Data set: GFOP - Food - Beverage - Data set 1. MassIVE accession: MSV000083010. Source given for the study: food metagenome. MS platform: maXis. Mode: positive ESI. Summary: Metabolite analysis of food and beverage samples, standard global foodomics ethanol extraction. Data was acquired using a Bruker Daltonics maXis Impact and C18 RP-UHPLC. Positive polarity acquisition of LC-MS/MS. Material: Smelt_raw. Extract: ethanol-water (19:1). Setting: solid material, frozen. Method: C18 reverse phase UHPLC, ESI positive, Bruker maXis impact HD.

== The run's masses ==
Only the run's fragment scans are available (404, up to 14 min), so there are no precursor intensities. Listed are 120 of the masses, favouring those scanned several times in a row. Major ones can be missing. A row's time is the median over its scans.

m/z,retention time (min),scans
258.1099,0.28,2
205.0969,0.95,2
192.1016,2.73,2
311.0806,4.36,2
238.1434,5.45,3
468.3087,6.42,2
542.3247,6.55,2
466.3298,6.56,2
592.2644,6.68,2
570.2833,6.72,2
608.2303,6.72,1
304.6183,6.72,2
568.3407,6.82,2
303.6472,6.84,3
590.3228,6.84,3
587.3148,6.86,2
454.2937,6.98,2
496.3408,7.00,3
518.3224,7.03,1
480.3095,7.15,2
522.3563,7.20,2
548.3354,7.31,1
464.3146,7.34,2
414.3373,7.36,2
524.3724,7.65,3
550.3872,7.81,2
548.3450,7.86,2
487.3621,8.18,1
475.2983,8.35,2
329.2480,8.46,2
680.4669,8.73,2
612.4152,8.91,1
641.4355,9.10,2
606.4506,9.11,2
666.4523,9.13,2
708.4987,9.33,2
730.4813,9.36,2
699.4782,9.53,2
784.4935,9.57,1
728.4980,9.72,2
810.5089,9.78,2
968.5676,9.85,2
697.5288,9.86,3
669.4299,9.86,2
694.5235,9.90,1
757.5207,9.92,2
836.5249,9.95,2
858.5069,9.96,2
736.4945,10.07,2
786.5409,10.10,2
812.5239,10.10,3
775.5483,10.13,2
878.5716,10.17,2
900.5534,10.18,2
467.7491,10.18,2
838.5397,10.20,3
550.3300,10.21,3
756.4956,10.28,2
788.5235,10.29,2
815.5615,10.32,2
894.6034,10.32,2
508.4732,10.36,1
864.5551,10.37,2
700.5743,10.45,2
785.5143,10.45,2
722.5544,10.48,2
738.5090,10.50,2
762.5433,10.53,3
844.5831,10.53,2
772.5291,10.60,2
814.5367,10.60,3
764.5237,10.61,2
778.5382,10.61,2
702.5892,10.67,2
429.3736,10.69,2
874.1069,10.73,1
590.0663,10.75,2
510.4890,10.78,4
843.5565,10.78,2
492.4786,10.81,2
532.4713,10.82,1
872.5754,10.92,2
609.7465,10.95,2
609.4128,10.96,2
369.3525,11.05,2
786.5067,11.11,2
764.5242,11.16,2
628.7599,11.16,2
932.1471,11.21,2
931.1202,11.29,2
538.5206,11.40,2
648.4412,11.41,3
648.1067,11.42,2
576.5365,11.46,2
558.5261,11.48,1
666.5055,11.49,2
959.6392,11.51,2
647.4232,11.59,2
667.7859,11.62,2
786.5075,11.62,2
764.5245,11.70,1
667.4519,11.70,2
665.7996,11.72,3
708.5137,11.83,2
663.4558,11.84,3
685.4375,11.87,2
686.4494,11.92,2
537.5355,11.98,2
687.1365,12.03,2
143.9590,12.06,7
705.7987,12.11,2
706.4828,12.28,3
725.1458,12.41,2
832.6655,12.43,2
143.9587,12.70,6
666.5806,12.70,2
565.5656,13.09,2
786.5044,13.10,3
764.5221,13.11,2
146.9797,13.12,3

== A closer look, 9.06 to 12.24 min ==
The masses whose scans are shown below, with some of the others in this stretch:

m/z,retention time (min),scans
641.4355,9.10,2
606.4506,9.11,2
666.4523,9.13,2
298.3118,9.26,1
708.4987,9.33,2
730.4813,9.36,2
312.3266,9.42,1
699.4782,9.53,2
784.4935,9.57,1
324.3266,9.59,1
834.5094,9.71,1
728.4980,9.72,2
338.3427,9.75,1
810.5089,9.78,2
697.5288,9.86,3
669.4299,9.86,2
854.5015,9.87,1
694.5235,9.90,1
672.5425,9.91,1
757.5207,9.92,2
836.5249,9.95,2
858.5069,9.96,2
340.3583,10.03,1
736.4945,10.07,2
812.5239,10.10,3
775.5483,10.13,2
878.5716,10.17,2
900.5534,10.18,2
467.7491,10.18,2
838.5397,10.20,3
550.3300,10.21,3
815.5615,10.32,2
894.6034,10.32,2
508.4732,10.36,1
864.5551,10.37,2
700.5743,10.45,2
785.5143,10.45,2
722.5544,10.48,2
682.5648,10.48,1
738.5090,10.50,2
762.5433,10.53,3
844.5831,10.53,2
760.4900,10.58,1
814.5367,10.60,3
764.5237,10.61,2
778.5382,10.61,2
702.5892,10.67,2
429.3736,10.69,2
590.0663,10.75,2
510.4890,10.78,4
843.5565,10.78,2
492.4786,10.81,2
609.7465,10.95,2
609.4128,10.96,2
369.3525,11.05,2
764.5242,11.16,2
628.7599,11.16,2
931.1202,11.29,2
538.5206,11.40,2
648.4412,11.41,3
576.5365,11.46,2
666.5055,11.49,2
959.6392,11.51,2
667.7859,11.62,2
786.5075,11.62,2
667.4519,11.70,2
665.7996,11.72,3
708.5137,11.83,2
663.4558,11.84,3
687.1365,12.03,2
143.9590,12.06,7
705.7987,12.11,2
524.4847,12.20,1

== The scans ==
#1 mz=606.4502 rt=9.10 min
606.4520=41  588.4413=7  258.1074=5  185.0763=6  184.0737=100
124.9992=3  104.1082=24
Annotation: [M+H]+ of LPC 24:1, C32H64NO7P (rule-based lipid annotation). The chain is known only by its carbons and double bonds.
Peaks:
- m/z 588.4413 C32H63NO6P+ (H2O lost)
- m/z 606.4520 precursor

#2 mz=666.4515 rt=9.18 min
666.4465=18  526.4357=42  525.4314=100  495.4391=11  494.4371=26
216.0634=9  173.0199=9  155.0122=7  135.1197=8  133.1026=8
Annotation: Ion formula C37H65NO7P+; adduct and structure open. Estimated probability 0.92. Likely class: Glycerophospholipids.
Peaks:
- m/z 216.0634 C5H15NO6P+
- m/z 494.4371 C34H56NO+ (C3H9O6P lost)
- m/z 525.4314 C35H57O3+ (C2H8NO4P lost)
- m/z 666.4465 precursor

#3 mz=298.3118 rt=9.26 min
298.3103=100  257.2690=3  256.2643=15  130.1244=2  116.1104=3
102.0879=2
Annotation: Likely formula C19H39NO ([M+H]+, ion C19H40NO+). This scan alone may not settle the call. Estimated probability 0.87.
Peaks:
- m/z 256.2643 C16H34NO+ (C3H6 lost)
- m/z 298.3103 precursor

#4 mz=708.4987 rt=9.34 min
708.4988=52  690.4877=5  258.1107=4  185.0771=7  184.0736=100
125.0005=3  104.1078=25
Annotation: Level 3: PC O-32:6 | C40H70NO7P | [M+H]+.
Peaks:
- m/z 104.1078 C5H14NO+
- m/z 690.4877 C40H69NO6P+ (H2O lost)
- m/z 708.4988 precursor

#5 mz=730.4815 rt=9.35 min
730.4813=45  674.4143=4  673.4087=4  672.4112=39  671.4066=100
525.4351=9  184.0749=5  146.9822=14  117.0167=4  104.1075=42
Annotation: Appears at about the same time as scan 4, and the two masses fit one molecule, C40H70NO7P, as [M+H]+ there and [M+Na]+ here. A weak lead: LPC 32:6, C40H70NO7P, [M+Na]+. Estimated probability 0.52.
Peaks:
- m/z 104.1075 C5H14NO+
- m/z 117.0167 C2H6NaO4+
- m/z 146.9822 C2H5NaO4P+
- m/z 671.4066 C37H61NaO7P+ (C3H9N lost)
- m/z 730.4813 precursor

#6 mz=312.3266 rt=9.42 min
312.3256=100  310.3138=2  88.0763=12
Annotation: Likely formula C20H41NO ([M+H]+, ion C20H42NO+). Estimated probability 0.88.
Peaks:
- m/z 88.0763 C4H10NO+
- m/z 312.3256 precursor
Ranked candidates for C20H41NO [M+H]+:
- 4-hexadecylmorpholine, CCCCCCCCCCCCCCCCN1CCOCC1 0.20
- none of these 0.80

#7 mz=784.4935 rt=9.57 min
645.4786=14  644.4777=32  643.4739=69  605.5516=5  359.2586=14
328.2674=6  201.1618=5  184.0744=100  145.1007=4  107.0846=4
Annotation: Tentative composition C45H71NO8P+. Estimated probability 0.85. Likely class: Glycerophospholipids.
Peaks:
- m/z 145.1007 C11H13+
- m/z 359.2586 C23H35O3+
- m/z 643.4739 C43H63O4+ (C2H8NO4P lost)

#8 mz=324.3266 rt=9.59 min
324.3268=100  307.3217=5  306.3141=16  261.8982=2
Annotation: Likely formula C21H41NO ([M+H]+, ion C21H42NO+). Estimated probability 0.76.
Peaks:
- m/z 306.3141 C21H40N+ (H2O lost)
- m/z 324.3268 precursor

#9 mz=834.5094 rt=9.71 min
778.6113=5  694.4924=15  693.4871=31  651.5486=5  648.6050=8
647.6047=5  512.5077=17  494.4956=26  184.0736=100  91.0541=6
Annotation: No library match. No formula scored well. Mass differences fit C2H8NO4P to 693.4871. Low-mass fragments fit 91.0541 C7H7+.

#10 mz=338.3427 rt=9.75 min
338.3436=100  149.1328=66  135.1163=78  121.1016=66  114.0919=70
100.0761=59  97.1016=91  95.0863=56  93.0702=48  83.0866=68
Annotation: [M+H]+ of FA 22:1 amide, C22H43NO; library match, given at the level the spectrum supports. Double-bond position and branching are not determined. (fatty acid amide).
Peaks:
- m/z 93.0702 C7H9+
- m/z 95.0863 C7H11+
- m/z 97.1016 C7H13+
- m/z 100.0761 C5H10NO+
- m/z 114.0919 C6H12NO+
- m/z 121.1016 C9H13+
- m/z 135.1163 C10H15+
- m/z 149.1328 C11H17+
- m/z 338.3436 precursor

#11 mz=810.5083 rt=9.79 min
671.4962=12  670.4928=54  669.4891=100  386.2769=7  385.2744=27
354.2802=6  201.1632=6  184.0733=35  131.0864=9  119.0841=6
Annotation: Ion formula C47H73NO8P+; adduct and structure open. Estimated probability 0.97.
Peaks:
- m/z 131.0864 C10H11+
- m/z 201.1632 C15H21+
- m/z 354.2802 C24H36NO+
- m/z 385.2744 C25H37O3+
- m/z 669.4891 C45H65O4+ (C2H8NO4P lost)

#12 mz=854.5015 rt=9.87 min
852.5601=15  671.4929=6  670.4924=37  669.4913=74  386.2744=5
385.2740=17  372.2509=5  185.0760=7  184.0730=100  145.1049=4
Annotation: phosphatidylserine; PS 42:11; C48H72NO10P; [M+H]+.
Peaks:
- m/z 372.2509 C16H39NO6P+
- m/z 385.2740 C25H37O3+

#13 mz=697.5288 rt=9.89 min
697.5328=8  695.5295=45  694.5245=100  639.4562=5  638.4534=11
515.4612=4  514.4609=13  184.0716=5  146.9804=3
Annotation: Ion formula C37H75N2NaO6P+; adduct and structure open. Some main peaks are unassigned, so the spectrum may be mixed.

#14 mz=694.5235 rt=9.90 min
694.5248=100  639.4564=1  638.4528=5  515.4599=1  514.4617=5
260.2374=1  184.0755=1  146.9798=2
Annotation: Ion formula C38H73NNaO8+; adduct and structure open. Estimated probability 0.95.
Peaks:
- m/z 146.9798 C3HNO6+•
- m/z 260.2374 C18H30N+
- m/z 514.4617 C32H61NNaO2+ (C6H12O6 lost)
- m/z 694.5248 precursor

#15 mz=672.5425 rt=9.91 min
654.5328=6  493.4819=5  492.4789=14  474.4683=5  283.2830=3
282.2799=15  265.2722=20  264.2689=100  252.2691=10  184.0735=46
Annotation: Lipid: HexCer 18:1;O2/14:0 (C38H73NO8, [M+H]+). Double-bond positions are not determined.
Peaks:
- m/z 252.2691 C17H34N+
- m/z 264.2689 C18H34N+
- m/z 282.2799 C18H36NO+
- m/z 474.4683 C32H60NO+ (C6H14O7 lost)
- m/z 492.4789 C32H62NO2+ (C6H12O6 lost)
- m/z 654.5328 C38H72NO7+ (H2O lost)

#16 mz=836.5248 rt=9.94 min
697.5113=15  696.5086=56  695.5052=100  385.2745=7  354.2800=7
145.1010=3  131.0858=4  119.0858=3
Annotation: Lipid: PE 44:12 (C49H74NO8P, [M+H]+). Only the total of carbons and double bonds is known.
Peaks:
- m/z 131.0858 C10H11+
- m/z 354.2800 C24H36NO+
- m/z 385.2745 C25H37O3+
- m/z 695.5052 C47H67O4+ (C2H8NO4P lost)

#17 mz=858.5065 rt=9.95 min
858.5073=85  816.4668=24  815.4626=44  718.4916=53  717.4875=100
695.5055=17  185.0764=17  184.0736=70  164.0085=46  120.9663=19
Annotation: Elutes with scan 16, and together they fit one molecule, C49H74NO8P, as [M+H]+ there and [M+Na]+ here. That would make the ion C49H74NNaO8P+.
Peaks:
- m/z 164.0085 C2H8NNaO4P+
- m/z 815.4626 C47H69NaO8P+ (C2H5N lost)
- m/z 816.4668 C47H70NaO8P+•
- m/z 858.5073 precursor

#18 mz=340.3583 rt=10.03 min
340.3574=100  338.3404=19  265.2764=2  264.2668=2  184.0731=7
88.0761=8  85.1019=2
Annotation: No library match. No formula scored well. Low-mass fragments fit 88.0761 C4H10NO+, 85.1019 C6H13+.

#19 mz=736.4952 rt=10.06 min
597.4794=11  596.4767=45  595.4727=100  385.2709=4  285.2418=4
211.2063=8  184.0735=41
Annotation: Ion formula C41H71NO8P+; adduct and structure open. Estimated probability 0.99. Likely class: Glycerophospholipids.
Peaks:
- m/z 211.2063 C14H27O+
- m/z 285.2418 C17H33O3+
- m/z 595.4727 C39H63O4+ (C2H8NO4P lost)

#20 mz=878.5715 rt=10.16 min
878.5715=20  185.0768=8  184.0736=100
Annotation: Level 3: PC 44:12 | C52H80NO8P | [M+H]+.

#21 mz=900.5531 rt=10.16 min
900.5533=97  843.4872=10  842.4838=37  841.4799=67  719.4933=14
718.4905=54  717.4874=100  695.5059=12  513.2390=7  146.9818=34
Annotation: Elutes with scan 20, and together they fit one molecule, C52H80NO8P, as [M+H]+ there and [M+Na]+ here. Probably PC 44:12, C52H80NO8P, as [M+Na]+. Estimated probability 0.85.
Peaks:
- m/z 146.9818 C2H5NaO4P+
- m/z 695.5059 C47H67O4+
- m/z 841.4799 C49H71NaO8P+ (C3H9N lost)
- m/z 842.4838 C49H72NaO8P+•
- m/z 900.5533 precursor

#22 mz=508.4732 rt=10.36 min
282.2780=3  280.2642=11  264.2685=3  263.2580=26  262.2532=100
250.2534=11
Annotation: A weak lead: Cer 32:2;O2, C32H61NO3, [M+H]+. Estimated probability 0.61.
Peaks:
- m/z 250.2534 C17H32N+
- m/z 262.2532 C18H32N+
- m/z 280.2642 C18H34NO+

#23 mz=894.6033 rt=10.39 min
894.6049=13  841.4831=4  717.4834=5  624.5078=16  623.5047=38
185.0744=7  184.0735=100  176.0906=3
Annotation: Tentative composition C53H85NO8P+. This ion alone may not settle the call. Estimated probability 0.77.
Peaks:
- m/z 717.4834 C42H70O7P+ (C11H15NO lost)
- m/z 894.6049 precursor

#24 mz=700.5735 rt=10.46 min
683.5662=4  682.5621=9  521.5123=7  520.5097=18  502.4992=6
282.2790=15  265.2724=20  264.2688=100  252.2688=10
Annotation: HexCer 18:1;O2/16:0, C40H77NO8, [M+H]+; hexosylceramide by its class-specific fragments. Double-bond positions are not determined.
Peaks:
- m/z 252.2688 C17H34N+
- m/z 264.2688 C18H34N+
- m/z 282.2790 C18H36NO+
- m/z 502.4992 C34H64NO+ (C6H14O7 lost)
- m/z 520.5097 C34H66NO2+ (C6H12O6 lost)
- m/z 682.5621 C40H76NO7+ (H2O lost)

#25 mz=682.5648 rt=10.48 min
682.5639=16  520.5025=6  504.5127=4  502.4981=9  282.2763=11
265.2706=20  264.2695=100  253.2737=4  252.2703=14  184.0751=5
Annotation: Comes out with scan 24, and together they fit one molecule, C40H77NO8, as [M+H]+ there and [M+H-H2O]+ here. Probably HexCer 34:1;O2, C40H77NO8, as [M+H-H2O]+. Estimated probability 0.79.
Peaks:
- m/z 264.2695 C18H34N+
- m/z 502.4981 C34H64NO+ (C6H12O6 lost)
- m/z 682.5639 precursor

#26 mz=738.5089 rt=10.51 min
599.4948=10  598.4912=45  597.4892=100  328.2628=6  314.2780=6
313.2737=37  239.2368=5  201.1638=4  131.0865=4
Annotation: phosphatidylethanolamine; PE 36:5; C41H72NO8P; [M+H]+.
Peaks:
- m/z 201.1638 C15H21+
- m/z 239.2368 C16H31O+
- m/z 313.2737 C19H37O3+
- m/z 328.2628 C22H34NO+
- m/z 597.4892 C39H65O4+ (C2H8NO4P lost)

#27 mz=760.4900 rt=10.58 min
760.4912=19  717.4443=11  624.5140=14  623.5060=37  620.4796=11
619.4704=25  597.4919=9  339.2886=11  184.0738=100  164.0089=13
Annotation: Comes out with scan 26, and together they fit one molecule, C41H72NO8P, as [M+H]+ there and [M+Na]+ here. That would make the ion C41H72NNaO8P+.
Peaks:
- m/z 164.0089 C2H8NNaO4P+
- m/z 623.5060 C37H70NO4P+•
- m/z 624.5140 C37H71NO4P+ (C4HNaO4 lost)
- m/z 717.4443 C39H67NaO8P+ (C2H5N lost)
- m/z 760.4912 precursor

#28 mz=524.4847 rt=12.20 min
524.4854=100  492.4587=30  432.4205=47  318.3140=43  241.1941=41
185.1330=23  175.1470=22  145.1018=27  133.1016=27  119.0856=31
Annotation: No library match. Ranked ion formulas (unconfirmed): C36H62NO+ 0.34. Mass differences fit CH4O to 492.4587. Low-mass fragments fit 145.1018 C11H13+, 133.1016 C10H13+, 119.0856 C9H11+.

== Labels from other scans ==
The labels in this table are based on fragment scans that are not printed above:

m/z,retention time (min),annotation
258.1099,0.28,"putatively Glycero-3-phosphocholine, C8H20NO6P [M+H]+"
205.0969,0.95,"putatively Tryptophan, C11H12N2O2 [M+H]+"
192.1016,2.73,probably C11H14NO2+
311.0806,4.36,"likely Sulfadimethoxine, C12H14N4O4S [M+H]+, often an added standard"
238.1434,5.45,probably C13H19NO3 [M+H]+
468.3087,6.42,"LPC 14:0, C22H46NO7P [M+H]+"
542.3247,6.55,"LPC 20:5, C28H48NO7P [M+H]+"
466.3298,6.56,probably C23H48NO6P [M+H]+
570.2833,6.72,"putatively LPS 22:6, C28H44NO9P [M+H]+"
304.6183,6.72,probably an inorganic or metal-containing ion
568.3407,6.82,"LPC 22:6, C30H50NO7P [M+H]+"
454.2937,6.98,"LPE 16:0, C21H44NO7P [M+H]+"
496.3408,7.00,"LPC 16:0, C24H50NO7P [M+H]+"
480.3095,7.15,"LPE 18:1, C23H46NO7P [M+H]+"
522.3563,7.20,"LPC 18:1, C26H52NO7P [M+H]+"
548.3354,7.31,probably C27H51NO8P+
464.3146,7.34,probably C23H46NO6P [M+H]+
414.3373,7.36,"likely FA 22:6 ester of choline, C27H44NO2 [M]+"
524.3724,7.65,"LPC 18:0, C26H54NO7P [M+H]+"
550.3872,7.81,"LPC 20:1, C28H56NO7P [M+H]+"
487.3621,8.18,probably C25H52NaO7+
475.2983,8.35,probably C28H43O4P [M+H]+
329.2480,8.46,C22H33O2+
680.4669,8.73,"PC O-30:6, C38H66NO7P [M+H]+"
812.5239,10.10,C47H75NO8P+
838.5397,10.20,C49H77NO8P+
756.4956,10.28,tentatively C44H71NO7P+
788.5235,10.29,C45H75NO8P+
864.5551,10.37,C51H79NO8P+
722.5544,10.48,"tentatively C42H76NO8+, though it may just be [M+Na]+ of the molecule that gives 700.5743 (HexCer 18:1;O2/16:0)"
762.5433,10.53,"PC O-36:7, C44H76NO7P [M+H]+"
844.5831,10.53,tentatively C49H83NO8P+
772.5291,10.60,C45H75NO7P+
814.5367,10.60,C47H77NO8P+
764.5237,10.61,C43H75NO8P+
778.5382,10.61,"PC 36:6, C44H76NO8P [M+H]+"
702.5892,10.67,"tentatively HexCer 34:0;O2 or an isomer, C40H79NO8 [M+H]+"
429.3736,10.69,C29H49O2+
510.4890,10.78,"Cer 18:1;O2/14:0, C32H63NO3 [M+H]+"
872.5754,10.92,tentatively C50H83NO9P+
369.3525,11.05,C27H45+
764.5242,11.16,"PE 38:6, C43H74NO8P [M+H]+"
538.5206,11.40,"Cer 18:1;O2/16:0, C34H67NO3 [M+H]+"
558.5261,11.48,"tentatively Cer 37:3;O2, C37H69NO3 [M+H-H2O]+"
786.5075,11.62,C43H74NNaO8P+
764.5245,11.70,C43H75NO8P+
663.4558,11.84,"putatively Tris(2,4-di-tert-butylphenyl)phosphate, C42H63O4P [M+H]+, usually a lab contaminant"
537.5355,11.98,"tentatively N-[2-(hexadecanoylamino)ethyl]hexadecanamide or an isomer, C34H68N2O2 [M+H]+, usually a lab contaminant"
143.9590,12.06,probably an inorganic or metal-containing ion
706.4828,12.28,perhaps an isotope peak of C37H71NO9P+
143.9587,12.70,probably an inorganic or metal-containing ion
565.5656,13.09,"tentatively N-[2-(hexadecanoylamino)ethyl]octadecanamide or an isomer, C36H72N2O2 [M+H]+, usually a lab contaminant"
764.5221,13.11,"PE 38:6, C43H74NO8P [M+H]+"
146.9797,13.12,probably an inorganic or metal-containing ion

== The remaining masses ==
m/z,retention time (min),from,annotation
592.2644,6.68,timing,probably [M+Na]+ of the molecule that gives 570.2833 (putatively LPS 22:6)
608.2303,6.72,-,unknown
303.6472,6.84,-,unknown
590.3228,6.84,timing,probably [M+Na]+ of the molecule that gives 568.3407 (LPC 22:6)
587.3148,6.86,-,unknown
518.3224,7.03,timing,probably [M+Na]+ of the molecule that gives 496.3408 (LPC 16:0)
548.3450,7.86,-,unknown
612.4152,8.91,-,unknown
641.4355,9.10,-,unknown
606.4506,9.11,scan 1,"LPC 24:1, C32H64NO7P [M+H]+"
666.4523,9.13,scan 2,C37H65NO7P+
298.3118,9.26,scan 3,probably C19H39NO [M+H]+
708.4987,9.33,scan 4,"PC O-32:6, C40H70NO7P [M+H]+"
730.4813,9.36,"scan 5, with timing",probably [M+Na]+ of the molecule that gives 708.4987 (PC O-32:6)
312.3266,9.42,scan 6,probably C20H41NO [M+H]+
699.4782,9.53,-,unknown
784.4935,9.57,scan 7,tentatively C45H71NO8P+
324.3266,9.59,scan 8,probably C21H41NO [M+H]+
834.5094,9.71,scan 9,unknown
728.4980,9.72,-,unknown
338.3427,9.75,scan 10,"putatively FA 22:1 amide, C22H43NO [M+H]+, usually a lab contaminant"
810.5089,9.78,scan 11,C47H73NO8P+
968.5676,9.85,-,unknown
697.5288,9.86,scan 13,probably C37H75N2NaO6P+ (the spectrum may be mixed)
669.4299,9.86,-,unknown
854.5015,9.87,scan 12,"PS 42:11, C48H72NO10P [M+H]+"
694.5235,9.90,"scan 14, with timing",probably [M+Na]+ of the molecule that gives 672.5425 (HexCer 18:1;O2/14:0)
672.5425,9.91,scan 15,"HexCer 18:1;O2/14:0, C38H73NO8 [M+H]+"
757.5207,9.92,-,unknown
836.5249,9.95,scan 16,"PE 44:12, C49H74NO8P [M+H]+"
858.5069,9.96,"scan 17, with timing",probably [M+Na]+ of the molecule that gives 836.5249 (PE 44:12)
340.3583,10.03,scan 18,unknown
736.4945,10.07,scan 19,C41H71NO8P+
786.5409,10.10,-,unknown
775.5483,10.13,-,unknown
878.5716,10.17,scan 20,"PC 44:12, C52H80NO8P [M+H]+"
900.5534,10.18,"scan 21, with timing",probably [M+Na]+ of the molecule that gives 878.5716 (PC 44:12)
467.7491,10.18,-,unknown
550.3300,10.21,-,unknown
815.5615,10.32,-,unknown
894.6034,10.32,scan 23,tentatively C53H85NO8P+
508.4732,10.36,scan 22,"tentatively Cer 32:2;O2, C32H61NO3 [M+H]+"
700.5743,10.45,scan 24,"HexCer 18:1;O2/16:0, C40H77NO8 [M+H]+"
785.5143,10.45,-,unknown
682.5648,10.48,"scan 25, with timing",probably [M+H-H2O]+ of the molecule that gives 700.5743 (HexCer 18:1;O2/16:0)
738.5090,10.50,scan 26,"PE 36:5, C41H72NO8P [M+H]+"
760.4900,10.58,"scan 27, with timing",probably [M+Na]+ of the molecule that gives 738.5090 (PE 36:5)
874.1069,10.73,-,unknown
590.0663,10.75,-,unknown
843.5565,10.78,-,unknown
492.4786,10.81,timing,probably [M+H-H2O]+ of the molecule that gives 510.4890 (Cer 18:1;O2/14:0)
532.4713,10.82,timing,probably [M+Na]+ of the molecule that gives 510.4890 (Cer 18:1;O2/14:0)
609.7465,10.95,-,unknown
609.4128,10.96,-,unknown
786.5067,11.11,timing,probably [M+Na]+ of the molecule that gives 764.5242 (PE 38:6)
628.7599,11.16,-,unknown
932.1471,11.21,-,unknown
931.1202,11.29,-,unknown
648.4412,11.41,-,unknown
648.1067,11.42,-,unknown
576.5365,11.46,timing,probably [M+H]+ of the molecule that gives 558.5261 (tentatively Cer 37:3;O2)
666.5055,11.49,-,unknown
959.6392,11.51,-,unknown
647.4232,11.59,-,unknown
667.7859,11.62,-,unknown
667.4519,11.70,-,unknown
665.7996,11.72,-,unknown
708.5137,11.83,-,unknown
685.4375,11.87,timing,"probably [M+Na]+ of the molecule that gives 663.4558 (putatively Tris(2,4-di-tert-butylphenyl)phosphate), usually a lab contaminant"
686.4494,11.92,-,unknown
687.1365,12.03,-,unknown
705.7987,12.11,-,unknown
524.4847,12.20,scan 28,unknown
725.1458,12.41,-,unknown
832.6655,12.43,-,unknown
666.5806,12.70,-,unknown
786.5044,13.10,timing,probably [M+Na]+ of the molecule that gives 764.5221 (PE 38:6)

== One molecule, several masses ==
- At 6.72 min, 2 masses probably come from one molecule, putatively LPS 22:6 (C28H44NO9P): 570.2833 [M+H]+ and 592.2644 [M+Na]+.
- At 6.82 min, 2 masses probably come from one molecule, LPC 22:6 (C30H50NO7P): 568.3407 [M+H]+ and 590.3228 [M+Na]+.
- At 7.00 min, 2 masses probably come from one molecule, LPC 16:0 (C24H50NO7P): 496.3408 [M+H]+ and 518.3224 [M+Na]+.
- At 9.33 min, 2 masses probably come from one molecule, PC O-32:6 (C40H70NO7P): 708.4987 [M+H]+ and 730.4813 [M+Na]+.
- At 9.91 min, 2 masses probably come from one molecule, HexCer 18:1;O2/14:0 (C38H73NO8): 672.5425 [M+H]+ and 694.5235 [M+Na]+.
- At 9.95 min, 2 masses probably come from one molecule, PE 44:12 (C49H74NO8P): 836.5249 [M+H]+ and 858.5069 [M+Na]+.
- At 10.17 min, 2 masses probably come from one molecule, PC 44:12 (C52H80NO8P): 878.5716 [M+H]+ and 900.5534 [M+Na]+.
- At 10.45 min, 2 masses probably come from one molecule, HexCer 18:1;O2/16:0 (C40H77NO8): 700.5743 [M+H]+ and 682.5648 [M+H-H2O]+.
- At 10.50 min, 2 masses probably come from one molecule, PE 36:5 (C41H72NO8P): 738.5090 [M+H]+ and 760.4900 [M+Na]+.
- At 10.78 min, 3 masses probably come from one molecule, Cer 18:1;O2/14:0 (C32H63NO3): 510.4890 [M+H]+, 532.4713 [M+Na]+ and 492.4786 [M+H-H2O]+.
- At 11.16 min, 2 masses probably come from one molecule, PE 38:6 (C43H74NO8P): 764.5242 [M+H]+ and 786.5067 [M+Na]+.
- At 11.48 min, 2 masses probably come from one molecule, tentatively Cer 37:3;O2 (C37H69NO3): 558.5261 [M+H-H2O]+ and 576.5365 [M+H]+.
- At 11.84 min, 2 masses probably come from one molecule, putatively Tris(2,4-di-tert-butylphenyl)phosphate (C42H63O4P), usually a lab contaminant: 663.4558 [M+H]+ and 685.4375 [M+Na]+.
- At 13.11 min, 2 masses probably come from one molecule, PE 38:6 (C43H74NO8P): 764.5221 [M+H]+ and 786.5044 [M+Na]+.